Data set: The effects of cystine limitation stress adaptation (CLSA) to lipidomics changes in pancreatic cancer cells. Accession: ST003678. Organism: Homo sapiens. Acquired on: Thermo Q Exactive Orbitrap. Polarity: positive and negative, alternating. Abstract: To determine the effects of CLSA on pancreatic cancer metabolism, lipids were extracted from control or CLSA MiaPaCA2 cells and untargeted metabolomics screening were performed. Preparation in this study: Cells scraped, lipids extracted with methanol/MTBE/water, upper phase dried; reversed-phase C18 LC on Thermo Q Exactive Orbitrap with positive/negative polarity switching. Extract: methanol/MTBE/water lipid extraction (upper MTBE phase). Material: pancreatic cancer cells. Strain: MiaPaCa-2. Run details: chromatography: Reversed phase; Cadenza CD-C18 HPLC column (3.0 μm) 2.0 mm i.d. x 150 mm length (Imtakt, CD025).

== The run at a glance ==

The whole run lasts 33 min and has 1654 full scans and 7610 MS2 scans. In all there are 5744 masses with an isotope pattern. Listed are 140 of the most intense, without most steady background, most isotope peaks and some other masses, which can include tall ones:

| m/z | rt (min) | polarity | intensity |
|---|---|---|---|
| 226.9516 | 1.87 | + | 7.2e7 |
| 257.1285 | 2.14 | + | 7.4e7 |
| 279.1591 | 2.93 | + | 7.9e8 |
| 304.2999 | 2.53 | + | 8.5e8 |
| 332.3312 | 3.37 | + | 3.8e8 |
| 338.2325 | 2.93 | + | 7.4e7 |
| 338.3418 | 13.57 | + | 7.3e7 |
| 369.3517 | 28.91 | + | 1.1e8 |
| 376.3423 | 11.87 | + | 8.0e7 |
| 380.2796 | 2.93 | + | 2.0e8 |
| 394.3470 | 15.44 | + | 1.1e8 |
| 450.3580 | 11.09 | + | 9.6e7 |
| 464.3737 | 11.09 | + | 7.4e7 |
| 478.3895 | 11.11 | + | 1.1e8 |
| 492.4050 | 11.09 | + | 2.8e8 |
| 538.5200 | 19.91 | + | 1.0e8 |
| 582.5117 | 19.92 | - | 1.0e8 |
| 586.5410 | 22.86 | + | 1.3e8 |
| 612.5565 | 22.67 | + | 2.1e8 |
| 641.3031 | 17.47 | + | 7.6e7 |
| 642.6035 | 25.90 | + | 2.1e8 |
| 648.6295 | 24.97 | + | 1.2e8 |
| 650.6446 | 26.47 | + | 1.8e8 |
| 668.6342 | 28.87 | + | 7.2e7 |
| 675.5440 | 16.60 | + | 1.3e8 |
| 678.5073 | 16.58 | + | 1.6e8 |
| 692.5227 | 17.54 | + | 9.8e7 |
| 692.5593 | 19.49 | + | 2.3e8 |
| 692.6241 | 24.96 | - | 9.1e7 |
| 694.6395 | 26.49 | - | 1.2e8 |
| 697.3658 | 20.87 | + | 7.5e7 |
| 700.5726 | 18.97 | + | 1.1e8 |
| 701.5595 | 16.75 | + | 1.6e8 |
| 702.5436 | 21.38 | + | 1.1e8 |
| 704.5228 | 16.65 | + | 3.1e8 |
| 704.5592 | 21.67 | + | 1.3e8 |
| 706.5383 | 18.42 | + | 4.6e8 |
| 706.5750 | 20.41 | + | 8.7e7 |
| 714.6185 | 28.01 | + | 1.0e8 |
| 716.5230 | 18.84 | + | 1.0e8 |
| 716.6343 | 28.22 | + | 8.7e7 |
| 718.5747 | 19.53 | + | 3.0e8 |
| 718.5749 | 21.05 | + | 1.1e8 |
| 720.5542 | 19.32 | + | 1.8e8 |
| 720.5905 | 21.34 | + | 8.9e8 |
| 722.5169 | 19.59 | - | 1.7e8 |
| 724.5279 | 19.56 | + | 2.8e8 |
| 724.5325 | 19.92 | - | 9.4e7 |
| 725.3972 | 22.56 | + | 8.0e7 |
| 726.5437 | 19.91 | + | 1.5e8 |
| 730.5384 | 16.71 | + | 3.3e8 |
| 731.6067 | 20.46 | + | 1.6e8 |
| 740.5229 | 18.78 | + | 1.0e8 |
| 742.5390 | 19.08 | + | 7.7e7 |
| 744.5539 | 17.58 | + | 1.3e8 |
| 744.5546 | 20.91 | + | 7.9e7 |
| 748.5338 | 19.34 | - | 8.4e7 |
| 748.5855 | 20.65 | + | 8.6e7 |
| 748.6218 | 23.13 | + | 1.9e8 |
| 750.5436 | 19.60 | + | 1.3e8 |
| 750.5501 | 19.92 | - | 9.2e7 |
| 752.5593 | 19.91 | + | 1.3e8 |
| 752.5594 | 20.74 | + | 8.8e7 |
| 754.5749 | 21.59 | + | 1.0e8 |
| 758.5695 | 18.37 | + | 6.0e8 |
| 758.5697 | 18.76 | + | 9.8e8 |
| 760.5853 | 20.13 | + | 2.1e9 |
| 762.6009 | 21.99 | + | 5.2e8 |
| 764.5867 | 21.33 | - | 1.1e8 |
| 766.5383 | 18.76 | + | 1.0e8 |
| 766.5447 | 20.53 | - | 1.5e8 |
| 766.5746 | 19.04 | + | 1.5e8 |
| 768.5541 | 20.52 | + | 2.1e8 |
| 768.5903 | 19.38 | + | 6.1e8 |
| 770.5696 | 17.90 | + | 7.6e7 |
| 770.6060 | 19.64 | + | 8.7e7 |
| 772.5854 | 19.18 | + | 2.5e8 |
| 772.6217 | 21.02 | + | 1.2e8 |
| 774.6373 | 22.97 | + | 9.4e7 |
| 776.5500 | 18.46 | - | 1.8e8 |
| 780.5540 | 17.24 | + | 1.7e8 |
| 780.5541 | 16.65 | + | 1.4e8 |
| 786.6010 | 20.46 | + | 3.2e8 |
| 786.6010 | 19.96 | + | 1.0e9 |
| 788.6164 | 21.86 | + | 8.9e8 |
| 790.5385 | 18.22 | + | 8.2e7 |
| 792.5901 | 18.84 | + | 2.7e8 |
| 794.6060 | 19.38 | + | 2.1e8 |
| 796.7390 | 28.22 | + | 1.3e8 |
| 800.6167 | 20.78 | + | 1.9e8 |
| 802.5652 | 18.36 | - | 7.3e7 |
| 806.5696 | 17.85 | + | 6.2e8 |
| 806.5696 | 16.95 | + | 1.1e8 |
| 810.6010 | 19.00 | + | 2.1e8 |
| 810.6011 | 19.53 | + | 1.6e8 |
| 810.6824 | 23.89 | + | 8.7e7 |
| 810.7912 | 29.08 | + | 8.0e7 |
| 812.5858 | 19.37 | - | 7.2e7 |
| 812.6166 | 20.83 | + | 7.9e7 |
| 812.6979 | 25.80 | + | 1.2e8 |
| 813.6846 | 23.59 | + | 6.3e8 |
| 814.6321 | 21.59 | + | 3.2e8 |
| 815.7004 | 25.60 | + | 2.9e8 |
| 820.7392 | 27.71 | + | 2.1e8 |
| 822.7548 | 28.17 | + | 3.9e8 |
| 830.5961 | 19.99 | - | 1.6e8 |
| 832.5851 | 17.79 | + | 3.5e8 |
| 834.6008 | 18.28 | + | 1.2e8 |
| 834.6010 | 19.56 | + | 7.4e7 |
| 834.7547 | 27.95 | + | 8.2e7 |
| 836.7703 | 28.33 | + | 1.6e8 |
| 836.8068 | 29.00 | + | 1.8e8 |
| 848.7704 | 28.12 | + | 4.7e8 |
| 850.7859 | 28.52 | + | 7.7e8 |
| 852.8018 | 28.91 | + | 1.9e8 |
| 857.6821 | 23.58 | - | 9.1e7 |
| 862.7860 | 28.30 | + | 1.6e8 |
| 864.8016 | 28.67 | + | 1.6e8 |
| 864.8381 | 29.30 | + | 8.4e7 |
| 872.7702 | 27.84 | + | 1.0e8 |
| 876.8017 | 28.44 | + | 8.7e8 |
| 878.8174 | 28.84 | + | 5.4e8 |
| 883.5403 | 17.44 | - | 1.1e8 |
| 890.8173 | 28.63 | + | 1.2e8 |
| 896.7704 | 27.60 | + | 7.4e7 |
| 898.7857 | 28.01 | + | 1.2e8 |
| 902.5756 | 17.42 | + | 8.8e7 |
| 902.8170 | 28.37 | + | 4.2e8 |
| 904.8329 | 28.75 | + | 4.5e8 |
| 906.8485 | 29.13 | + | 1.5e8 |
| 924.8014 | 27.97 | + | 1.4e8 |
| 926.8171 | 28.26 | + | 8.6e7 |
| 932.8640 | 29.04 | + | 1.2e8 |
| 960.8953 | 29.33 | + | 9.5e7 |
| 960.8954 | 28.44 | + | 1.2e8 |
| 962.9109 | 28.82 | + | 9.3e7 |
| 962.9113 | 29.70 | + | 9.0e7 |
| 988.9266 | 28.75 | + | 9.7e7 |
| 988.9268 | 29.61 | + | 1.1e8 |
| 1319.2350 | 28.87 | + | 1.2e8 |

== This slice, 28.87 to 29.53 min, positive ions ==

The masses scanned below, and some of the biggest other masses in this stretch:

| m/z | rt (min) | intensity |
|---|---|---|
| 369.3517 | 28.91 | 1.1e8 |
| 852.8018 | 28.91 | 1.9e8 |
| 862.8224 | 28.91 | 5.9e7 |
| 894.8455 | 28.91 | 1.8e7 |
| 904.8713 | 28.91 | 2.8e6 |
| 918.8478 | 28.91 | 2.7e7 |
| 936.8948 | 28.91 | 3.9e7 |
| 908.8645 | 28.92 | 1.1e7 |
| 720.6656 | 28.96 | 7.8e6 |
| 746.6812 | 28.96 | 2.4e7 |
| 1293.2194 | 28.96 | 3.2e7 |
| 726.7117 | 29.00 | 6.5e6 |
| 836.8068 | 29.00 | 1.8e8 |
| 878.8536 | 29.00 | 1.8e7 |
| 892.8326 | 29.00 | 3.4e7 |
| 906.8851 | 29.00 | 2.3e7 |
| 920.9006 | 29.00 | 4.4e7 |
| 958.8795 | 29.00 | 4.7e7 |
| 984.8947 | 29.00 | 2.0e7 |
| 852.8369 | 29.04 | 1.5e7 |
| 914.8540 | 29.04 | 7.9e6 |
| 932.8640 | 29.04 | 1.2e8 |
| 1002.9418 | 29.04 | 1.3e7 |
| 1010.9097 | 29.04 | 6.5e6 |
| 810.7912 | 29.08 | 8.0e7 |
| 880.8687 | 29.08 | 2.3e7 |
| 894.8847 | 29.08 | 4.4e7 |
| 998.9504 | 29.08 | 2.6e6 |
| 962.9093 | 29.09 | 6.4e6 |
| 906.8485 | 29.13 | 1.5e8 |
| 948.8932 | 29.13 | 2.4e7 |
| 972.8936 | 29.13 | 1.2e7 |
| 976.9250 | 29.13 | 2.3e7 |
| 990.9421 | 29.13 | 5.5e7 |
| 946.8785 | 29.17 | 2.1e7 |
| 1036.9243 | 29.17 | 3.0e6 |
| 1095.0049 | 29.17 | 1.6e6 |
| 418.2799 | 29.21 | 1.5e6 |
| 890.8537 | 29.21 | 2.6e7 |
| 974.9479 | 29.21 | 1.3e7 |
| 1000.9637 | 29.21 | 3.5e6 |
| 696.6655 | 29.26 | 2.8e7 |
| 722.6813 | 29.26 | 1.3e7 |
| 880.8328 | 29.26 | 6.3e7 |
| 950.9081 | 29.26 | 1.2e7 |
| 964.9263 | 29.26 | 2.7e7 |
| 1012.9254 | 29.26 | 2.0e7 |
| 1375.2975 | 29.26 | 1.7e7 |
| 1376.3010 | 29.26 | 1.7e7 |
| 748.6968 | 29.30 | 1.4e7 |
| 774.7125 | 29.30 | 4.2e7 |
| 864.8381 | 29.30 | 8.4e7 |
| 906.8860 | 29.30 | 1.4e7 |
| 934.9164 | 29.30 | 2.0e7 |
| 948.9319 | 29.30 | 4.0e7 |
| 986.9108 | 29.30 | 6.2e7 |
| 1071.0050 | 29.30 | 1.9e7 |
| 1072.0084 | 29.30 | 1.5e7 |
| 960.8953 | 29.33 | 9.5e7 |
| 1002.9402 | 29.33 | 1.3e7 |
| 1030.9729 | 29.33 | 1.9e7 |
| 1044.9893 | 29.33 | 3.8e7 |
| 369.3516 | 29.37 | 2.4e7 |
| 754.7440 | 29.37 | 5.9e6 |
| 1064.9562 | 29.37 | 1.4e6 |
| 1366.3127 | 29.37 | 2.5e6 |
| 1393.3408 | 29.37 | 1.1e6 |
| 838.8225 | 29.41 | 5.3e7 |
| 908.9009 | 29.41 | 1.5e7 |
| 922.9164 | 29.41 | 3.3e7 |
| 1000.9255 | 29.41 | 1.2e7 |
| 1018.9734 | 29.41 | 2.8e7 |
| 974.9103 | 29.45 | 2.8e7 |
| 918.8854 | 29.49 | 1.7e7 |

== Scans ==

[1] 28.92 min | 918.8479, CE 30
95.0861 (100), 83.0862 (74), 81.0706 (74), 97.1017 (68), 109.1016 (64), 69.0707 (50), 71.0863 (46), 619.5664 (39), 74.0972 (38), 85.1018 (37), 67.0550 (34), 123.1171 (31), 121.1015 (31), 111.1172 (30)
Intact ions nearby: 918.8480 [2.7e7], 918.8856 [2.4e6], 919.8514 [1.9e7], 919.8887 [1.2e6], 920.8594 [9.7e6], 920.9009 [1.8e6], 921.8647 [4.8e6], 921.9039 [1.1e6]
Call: Ion formula C58H112NO6+; adduct and structure open. Likely class: Glycerolipids.
Annotated peaks:
  67.0550 C5H7+
  69.0707 C5H9+
  71.0863 C5H11+
  81.0706 C6H9+
  83.0862 C6H11+
  85.1018 C6H13+
  95.0861 C7H11+
  97.1017 C7H13+
  109.1016 C8H13+
  111.1172 C8H15+
  121.1015 C9H13+
  123.1171 C9H15+
  619.5664 C40H75O4+

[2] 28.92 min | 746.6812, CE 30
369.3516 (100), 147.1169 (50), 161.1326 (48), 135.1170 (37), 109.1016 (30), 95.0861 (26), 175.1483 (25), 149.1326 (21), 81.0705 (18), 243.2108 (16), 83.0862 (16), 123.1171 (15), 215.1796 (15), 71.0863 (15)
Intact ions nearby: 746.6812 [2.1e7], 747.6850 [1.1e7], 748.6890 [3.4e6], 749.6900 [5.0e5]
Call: CE 24:4, C51H84O2, [M+NH4]+; cholesteryl ester by its class-specific fragments.
Annotated peaks:
  71.0863 C5H11+
  81.0705 C6H9+
  83.0862 C6H11+
  95.0861 C7H11+
  109.1016 C8H13+
  123.1171 C9H15+
  135.1170 C10H15+
  147.1169 C11H15+
  149.1326 C11H17+
  161.1326 C12H17+
  175.1483 C13H19+
  215.1796 C16H23+
  243.2108 C18H27+
  369.3516 C27H45+

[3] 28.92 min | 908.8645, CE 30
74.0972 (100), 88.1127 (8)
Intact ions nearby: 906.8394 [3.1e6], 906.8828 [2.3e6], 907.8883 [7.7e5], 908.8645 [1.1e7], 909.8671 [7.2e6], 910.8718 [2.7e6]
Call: Ion formula C57H114NO6+; adduct and structure open. Likely class: Glycerolipids.

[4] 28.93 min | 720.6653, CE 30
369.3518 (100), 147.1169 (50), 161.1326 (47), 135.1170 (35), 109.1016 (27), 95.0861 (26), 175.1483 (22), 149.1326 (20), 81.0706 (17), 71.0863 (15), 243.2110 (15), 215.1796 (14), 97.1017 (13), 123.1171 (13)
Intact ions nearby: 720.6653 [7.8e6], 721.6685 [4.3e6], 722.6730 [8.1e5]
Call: CE 22:3, C49H82O2, [M+NH4]+; cholesteryl ester by its class-specific fragments.
Annotated peaks:
  71.0863 C5H11+
  81.0706 C6H9+
  95.0861 C7H11+
  97.1017 C7H13+
  109.1016 C8H13+
  123.1171 C9H15+
  135.1170 C10H15+
  147.1169 C11H15+
  149.1326 C11H17+
  161.1326 C12H17+
  175.1483 C13H19+
  215.1796 C16H23+
  243.2110 C18H27+
  369.3518 C27H45+

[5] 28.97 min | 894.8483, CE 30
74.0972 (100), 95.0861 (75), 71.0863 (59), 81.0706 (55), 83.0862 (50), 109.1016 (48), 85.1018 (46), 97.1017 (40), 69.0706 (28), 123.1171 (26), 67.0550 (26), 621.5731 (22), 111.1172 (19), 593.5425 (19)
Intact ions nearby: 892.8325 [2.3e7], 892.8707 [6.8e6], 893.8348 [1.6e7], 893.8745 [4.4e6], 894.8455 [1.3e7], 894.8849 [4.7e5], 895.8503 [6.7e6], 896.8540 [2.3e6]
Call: Ion formula C56H112NO6+; adduct and structure open. Likely class: Glycerolipids.
Annotated peaks:
  67.0550 C5H7+
  69.0706 C5H9+
  71.0863 C5H11+
  81.0706 C6H9+
  83.0862 C6H11+
  85.1018 C6H13+
  95.0861 C7H11+
  97.1017 C7H13+
  109.1016 C8H13+
  111.1172 C8H15+
  123.1171 C9H15+

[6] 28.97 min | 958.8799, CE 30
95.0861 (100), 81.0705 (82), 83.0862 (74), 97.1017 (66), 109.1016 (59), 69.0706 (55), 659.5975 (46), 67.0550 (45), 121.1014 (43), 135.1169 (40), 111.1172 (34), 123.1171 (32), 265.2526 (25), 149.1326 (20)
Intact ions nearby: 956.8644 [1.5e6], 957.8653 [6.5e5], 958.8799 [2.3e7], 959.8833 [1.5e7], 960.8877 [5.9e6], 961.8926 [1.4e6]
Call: Lipid: TG 58:3 (C61H112O6, [M+NH4]+).
Annotated peaks:
  67.0550 C5H7+
  69.0706 C5H9+
  81.0705 C6H9+
  83.0862 C6H11+
  95.0861 C7H11+
  97.1017 C7H13+
  109.1016 C8H13+
  111.1172 C8H15+
  121.1014 C9H13+
  123.1171 C9H15+
  135.1169 C10H15+
  149.1326 C11H17+
  265.2526 C18H33O+
  659.5975 C43H79O4+

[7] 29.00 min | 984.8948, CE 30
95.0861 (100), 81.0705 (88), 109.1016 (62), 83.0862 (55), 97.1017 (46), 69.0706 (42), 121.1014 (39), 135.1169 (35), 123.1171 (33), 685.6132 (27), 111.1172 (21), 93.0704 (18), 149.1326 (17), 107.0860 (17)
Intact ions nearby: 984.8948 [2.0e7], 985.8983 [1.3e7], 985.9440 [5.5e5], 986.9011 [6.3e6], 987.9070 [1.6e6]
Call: Ion formula C63H118NO6+; adduct and structure open. Likely class: Glycerolipids.
Annotated peaks:
  69.0706 C5H9+
  81.0705 C6H9+
  83.0862 C6H11+
  93.0704 C7H9+
  95.0861 C7H11+
  97.1017 C7H13+
  107.0860 C8H11+
  109.1016 C8H13+
  111.1172 C8H15+
  121.1014 C9H13+
  123.1171 C9H15+
  135.1169 C10H15+
  149.1326 C11H17+
  685.6132 C45H81O4+

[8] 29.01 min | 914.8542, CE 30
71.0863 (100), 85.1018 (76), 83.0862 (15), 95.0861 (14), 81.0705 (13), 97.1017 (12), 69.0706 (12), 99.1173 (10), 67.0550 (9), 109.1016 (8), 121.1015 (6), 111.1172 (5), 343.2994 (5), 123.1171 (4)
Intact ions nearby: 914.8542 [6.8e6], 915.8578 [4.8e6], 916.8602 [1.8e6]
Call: C59H112NO5+; most likely C59H108O5 as [M+NH4]+. No structure assigned.
Annotated peaks:
  67.0550 C5H7+
  69.0706 C5H9+
  71.0863 C5H11+
  81.0705 C6H9+
  83.0862 C6H11+
  85.1018 C6H13+
  95.0861 C7H11+
  97.1017 C7H13+
  99.1173 C7H15+
  109.1016 C8H13+
  111.1172 C8H15+
  121.1015 C9H13+
  123.1171 C9H15+
  343.2994 C24H39O+

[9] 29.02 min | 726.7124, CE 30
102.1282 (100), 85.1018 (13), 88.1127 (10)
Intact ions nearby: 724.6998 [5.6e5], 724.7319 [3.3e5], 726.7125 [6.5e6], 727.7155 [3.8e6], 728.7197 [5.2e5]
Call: Precursor ion composition C49H92NO2+; no structure assigned.
Annotated peaks:
  85.1018 C6H13+

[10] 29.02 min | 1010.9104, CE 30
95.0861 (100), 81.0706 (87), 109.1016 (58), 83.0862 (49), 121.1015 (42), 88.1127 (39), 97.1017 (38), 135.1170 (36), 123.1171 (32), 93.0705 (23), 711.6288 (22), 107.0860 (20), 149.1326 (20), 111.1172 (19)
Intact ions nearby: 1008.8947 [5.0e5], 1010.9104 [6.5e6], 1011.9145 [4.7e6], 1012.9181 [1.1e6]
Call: Ion formula C65H120NO6+; adduct and structure open. Likely class: Glycerolipids.
Annotated peaks:
  81.0706 C6H9+
  83.0862 C6H11+
  93.0705 C7H9+
  95.0861 C7H11+
  97.1017 C7H13+
  107.0860 C8H11+
  109.1016 C8H13+
  111.1172 C8H15+
  121.1015 C9H13+
  123.1171 C9H15+
  135.1170 C10H15+
  149.1326 C11H17+
  711.6288 C47H83O4+

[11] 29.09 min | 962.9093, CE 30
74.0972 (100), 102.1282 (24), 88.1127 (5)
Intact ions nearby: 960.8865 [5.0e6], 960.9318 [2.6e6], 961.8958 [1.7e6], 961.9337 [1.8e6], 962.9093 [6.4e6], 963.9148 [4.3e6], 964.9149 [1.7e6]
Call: Ion formula C61H120NO6+; adduct and structure open. Likely class: Glycerolipids.

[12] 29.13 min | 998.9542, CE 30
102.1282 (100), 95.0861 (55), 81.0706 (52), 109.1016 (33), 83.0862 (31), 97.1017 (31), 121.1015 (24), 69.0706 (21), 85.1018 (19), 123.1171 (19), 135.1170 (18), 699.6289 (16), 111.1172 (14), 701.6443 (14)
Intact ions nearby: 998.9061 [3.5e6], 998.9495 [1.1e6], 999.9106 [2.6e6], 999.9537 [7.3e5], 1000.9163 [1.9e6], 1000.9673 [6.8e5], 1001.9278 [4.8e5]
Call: Small ions: 135.1170 C10H15+, 123.1171 C9H15+, 121.1015 C9H13+, 111.1172 C8H15+, 109.1016 C8H13+, 102.1282 C6H16N+, 97.1017 C7H13+, 95.0861 C7H11+, 85.1018 C6H13+, 83.0862 C6H11+, 81.0706 C6H9+, 69.0706 C5H9+. The spectrum may be mixed.

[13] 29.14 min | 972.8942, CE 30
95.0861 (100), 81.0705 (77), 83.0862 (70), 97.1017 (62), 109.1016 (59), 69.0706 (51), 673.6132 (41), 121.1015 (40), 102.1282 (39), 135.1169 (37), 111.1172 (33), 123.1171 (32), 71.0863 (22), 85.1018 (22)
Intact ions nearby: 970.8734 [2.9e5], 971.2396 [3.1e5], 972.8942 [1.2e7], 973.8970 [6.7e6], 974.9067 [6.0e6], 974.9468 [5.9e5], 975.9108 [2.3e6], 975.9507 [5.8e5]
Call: Ion formula C62H118NO6+; adduct and structure open.
Annotated peaks:
  69.0706 C5H9+
  71.0863 C5H11+
  81.0705 C6H9+
  83.0862 C6H11+
  85.1018 C6H13+
  95.0861 C7H11+
  97.1017 C7H13+
  109.1016 C8H13+
  111.1172 C8H15+
  121.1015 C9H13+
  123.1171 C9H15+
  135.1169 C10H15+
  673.6132 C44H81O4+

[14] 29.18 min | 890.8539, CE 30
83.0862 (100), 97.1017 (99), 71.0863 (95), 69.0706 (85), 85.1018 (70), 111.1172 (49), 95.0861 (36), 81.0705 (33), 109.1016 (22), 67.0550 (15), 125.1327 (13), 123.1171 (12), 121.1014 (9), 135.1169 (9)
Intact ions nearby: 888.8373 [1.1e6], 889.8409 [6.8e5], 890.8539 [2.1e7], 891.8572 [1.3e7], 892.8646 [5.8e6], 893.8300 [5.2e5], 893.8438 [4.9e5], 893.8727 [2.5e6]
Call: Tentative composition C57H112NO5+.
Annotated peaks:
  67.0550 C5H7+
  69.0706 C5H9+
  71.0863 C5H11+
  81.0705 C6H9+
  83.0862 C6H11+
  85.1018 C6H13+
  95.0861 C7H11+
  97.1017 C7H13+
  109.1016 C8H13+
  111.1172 C8H15+
  121.1014 C9H13+
  123.1171 C9H15+
  125.1327 C9H17+
  135.1169 C10H15+

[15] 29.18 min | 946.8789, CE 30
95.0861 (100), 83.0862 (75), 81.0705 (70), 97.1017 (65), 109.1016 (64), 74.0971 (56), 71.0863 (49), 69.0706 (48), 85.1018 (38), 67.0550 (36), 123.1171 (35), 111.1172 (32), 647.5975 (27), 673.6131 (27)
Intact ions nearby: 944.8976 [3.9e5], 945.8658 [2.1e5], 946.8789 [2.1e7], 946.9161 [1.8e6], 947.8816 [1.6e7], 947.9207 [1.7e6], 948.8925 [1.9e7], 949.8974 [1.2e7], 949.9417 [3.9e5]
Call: Ion formula C60H116NO6+; adduct and structure open.
Annotated peaks:
  67.0550 C5H7+
  69.0706 C5H9+
  71.0863 C5H11+
  81.0705 C6H9+
  83.0862 C6H11+
  85.1018 C6H13+
  95.0861 C7H11+
  97.1017 C7H13+
  109.1016 C8H13+
  111.1172 C8H15+
  123.1171 C9H15+
  647.5975 C42H79O4+
  673.6131 C44H81O4+

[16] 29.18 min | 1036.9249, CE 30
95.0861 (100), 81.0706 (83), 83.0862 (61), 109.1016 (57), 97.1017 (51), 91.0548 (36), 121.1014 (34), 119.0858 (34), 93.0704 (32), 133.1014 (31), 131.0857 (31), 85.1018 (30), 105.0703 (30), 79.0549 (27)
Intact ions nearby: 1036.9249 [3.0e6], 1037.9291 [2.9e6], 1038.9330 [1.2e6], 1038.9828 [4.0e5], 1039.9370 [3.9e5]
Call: Ion formula C67H122NO6+; adduct and structure open.
Annotated peaks:
  79.0549 C6H7+
  81.0706 C6H9+
  83.0862 C6H11+
  85.1018 C6H13+
  91.0548 C7H7+
  93.0704 C7H9+
  95.0861 C7H11+
  97.1017 C7H13+
  105.0703 C8H9+
  109.1016 C8H13+
  119.0858 C9H11+
  121.1014 C9H13+
  131.0857 C10H11+
  133.1014 C10H13+

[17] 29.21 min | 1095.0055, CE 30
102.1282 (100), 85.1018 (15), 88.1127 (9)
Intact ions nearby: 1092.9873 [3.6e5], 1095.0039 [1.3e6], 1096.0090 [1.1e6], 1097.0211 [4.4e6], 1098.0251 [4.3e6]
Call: Tentative composition C71H132NO6+.
Annotated peaks:
  85.1018 C6H13+

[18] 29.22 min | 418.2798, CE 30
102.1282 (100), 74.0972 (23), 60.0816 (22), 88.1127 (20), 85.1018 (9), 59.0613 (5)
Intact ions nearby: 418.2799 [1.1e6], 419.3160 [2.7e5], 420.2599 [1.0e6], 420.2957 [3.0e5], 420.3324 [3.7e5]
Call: Candidate ion formulas, none certain: C21H40NO7+, score 0.73. Small ions: 102.1282 C6H16N+, 88.1127 C5H14N+, 85.1018 C6H13+, 74.0972 C4H12N+.

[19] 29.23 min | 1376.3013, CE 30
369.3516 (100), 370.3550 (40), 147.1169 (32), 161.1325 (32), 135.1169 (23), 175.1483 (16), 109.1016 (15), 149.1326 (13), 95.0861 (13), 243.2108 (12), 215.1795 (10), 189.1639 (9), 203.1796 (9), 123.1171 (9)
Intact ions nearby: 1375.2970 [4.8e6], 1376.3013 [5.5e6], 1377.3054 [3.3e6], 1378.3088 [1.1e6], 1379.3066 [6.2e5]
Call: Small ions: 161.1325 C12H17+, 149.1326 C11H17+, 147.1169 C11H15+, 135.1169 C10H15+, 123.1171 C9H15+, 109.1016 C8H13+, 95.0861 C7H11+.

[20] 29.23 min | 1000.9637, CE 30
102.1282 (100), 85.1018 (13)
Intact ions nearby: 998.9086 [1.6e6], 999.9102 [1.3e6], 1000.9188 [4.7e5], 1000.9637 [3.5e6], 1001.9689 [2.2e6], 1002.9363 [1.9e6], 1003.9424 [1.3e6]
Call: Tentative composition C65H126NO5+. This ion alone may not settle the call.
Annotated peaks:
  85.1018 C6H13+
  102.1282 C6H16N+

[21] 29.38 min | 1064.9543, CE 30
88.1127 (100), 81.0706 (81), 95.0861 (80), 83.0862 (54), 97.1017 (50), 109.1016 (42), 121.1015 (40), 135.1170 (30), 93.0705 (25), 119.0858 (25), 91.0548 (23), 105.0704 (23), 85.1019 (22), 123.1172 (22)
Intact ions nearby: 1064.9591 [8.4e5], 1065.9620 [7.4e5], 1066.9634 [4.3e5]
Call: Ion formula C69H126NO6+; adduct and structure open. Likely class: Glycerolipids.
Annotated peaks:
  81.0706 C6H9+
  83.0862 C6H11+
  85.1019 C6H13+
  91.0548 C7H7+
  93.0705 C7H9+
  95.0861 C7H11+
  97.1017 C7H13+
  105.0704 C8H9+
  109.1016 C8H13+
  119.0858 C9H11+
  121.1015 C9H13+
  123.1172 C9H15+
  135.1170 C10H15+

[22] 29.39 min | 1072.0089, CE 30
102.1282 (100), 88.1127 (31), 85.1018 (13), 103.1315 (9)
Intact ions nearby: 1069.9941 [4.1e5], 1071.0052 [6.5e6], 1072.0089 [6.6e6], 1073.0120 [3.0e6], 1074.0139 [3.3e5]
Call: Tentative composition C69H132NO6+. The selected precursor is its M+1 isotope peak.

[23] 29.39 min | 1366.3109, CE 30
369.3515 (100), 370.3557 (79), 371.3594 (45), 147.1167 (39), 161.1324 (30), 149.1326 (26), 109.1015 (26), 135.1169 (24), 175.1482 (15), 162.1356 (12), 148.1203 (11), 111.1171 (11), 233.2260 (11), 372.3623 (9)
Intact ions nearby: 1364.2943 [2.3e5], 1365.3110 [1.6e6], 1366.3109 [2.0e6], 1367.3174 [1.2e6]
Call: Small ions: 161.1324 C12H17+, 149.1326 C11H17+, 147.1167 C11H15+, 135.1169 C10H15+, 111.1171 C8H15+, 109.1015 C8H13+.

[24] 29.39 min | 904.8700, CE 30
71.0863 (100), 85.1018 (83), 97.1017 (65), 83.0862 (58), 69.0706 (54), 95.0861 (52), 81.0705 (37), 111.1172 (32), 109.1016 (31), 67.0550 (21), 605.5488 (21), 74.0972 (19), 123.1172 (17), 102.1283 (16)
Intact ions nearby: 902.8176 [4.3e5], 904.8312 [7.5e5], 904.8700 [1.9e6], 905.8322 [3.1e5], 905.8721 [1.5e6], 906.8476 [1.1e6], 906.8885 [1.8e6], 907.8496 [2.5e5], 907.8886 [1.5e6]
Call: C58H114NO5+; most likely C58H110O5 as [M+NH4]+. No structure assigned.
Annotated peaks:
  67.0550 C5H7+
  69.0706 C5H9+
  71.0863 C5H11+
  81.0705 C6H9+
  83.0862 C6H11+
  85.1018 C6H13+
  95.0861 C7H11+
  97.1017 C7H13+
  109.1016 C8H13+
  111.1172 C8H15+
  123.1172 C9H15+
  605.5488 C39H73O4+

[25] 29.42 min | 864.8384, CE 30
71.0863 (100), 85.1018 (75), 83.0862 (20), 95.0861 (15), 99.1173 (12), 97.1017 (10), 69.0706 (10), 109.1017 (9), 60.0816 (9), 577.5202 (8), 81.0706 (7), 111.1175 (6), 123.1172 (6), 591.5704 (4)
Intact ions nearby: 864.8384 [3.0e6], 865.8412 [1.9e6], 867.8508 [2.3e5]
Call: Tentative composition C55H110NO5+.
Annotated peaks:
  69.0706 C5H9+
  71.0863 C5H11+
  81.0706 C6H9+
  83.0862 C6H11+
  85.1018 C6H13+
  95.0861 C7H11+
  97.1017 C7H13+
  99.1173 C7H15+
  109.1017 C8H13+
  111.1175 C8H15+
  123.1172 C9H15+
  591.5704 C39H75O3+

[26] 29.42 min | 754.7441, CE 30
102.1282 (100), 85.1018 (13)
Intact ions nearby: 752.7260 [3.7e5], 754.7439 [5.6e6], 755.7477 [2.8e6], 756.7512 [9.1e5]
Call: Tentative composition C51H96NO2+.
Annotated peaks:
  85.1018 C6H13+

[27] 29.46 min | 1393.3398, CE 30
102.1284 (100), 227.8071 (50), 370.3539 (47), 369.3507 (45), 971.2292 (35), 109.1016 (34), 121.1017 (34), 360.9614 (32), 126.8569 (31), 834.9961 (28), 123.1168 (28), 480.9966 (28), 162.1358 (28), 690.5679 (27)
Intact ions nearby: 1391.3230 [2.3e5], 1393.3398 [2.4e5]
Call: Small ions: 123.1168 C9H15+, 121.1017 C9H13+, 109.1016 C8H13+, 102.1284 C6H16N+.

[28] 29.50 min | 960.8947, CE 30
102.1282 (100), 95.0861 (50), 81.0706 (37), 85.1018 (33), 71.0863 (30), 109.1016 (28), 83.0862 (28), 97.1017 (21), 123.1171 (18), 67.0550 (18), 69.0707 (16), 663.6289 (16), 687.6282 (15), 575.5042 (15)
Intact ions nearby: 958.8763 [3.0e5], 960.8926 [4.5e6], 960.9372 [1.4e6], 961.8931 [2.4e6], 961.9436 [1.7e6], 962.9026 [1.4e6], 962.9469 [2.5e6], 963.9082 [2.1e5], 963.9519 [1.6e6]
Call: Ion formula C61H118NO6+; adduct and structure open. This scan alone may not settle the call.
Annotated peaks:
  67.0550 C5H7+
  69.0707 C5H9+
  71.0863 C5H11+
  81.0706 C6H9+
  83.0862 C6H11+
  85.1018 C6H13+
  95.0861 C7H11+
  97.1017 C7H13+
  109.1016 C8H13+
  123.1171 C9H15+
  575.5042 C37H67O4+
  663.6289 C43H83O4+
  687.6282 C45H83O4+

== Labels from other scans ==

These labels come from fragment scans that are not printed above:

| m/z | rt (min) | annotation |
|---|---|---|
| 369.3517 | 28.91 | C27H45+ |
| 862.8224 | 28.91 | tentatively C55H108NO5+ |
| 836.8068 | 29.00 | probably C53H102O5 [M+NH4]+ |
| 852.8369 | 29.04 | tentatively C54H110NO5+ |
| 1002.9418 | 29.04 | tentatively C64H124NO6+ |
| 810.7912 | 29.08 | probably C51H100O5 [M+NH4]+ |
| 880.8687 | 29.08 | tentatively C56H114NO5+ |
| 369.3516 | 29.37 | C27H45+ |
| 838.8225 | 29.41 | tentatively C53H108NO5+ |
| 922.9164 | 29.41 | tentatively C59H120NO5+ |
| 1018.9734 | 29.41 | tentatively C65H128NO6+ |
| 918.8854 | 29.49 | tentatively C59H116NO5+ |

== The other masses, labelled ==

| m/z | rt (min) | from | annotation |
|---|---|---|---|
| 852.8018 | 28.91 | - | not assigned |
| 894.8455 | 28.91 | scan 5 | C56H112NO6+ |
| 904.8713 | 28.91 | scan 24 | probably C58H110O5 [M+NH4]+ |
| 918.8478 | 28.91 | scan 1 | C58H112NO6+ |
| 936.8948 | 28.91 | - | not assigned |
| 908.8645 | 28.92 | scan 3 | C57H114NO6+ |
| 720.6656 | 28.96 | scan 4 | CE 22:3, C49H82O2 [M+NH4]+ |
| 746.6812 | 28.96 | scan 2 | CE 24:4, C51H84O2 [M+NH4]+ |
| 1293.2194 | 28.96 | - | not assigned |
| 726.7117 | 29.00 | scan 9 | C49H92NO2+ |
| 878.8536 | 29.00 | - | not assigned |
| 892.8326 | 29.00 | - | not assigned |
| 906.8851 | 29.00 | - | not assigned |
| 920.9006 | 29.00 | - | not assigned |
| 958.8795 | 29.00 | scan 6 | TG 58:3, C61H112O6 [M+NH4]+ |
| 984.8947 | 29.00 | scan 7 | C63H118NO6+ |
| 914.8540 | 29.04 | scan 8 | probably C59H108O5 [M+NH4]+ |
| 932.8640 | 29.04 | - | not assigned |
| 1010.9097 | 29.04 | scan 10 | C65H120NO6+ |
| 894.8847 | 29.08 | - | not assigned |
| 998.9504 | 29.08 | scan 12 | not assigned |
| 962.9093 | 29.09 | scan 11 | C61H120NO6+ |
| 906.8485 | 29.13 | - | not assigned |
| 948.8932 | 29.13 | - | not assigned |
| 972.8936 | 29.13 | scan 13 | C62H118NO6+ |
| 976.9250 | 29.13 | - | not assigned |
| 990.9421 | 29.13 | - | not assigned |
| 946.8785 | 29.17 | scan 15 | C60H116NO6+ |
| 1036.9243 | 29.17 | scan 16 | C67H122NO6+ |
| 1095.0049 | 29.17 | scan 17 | tentatively C71H132NO6+ |
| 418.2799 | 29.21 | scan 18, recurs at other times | not assigned (perhaps background, or a peak's tail) |
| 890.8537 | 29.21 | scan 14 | tentatively C57H112NO5+ |
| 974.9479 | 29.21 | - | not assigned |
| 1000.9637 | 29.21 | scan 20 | tentatively C65H126NO5+ |
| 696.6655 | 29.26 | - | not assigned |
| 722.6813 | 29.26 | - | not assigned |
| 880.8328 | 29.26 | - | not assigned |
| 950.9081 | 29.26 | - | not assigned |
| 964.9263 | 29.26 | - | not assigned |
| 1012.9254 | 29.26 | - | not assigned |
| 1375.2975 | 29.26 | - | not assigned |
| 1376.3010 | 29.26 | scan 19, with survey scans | probably an isotope peak of 1375.2975 |
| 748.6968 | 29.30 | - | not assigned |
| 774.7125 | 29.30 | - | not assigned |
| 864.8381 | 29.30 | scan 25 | tentatively C55H110NO5+ |
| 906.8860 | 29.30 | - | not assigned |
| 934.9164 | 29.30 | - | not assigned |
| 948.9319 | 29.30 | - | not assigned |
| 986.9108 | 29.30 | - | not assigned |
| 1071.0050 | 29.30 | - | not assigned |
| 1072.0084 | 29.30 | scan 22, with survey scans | probably an isotope peak of 1071.0050 |
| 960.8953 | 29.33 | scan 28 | probably C61H118NO6+ |
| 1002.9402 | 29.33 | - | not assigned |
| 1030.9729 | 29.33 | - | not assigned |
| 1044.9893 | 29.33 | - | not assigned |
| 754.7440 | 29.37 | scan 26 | tentatively C51H96NO2+ |
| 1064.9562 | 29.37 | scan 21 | C69H126NO6+ |
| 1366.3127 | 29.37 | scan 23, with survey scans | probably an isotope peak of 1365.3097 |
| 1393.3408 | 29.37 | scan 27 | not assigned |
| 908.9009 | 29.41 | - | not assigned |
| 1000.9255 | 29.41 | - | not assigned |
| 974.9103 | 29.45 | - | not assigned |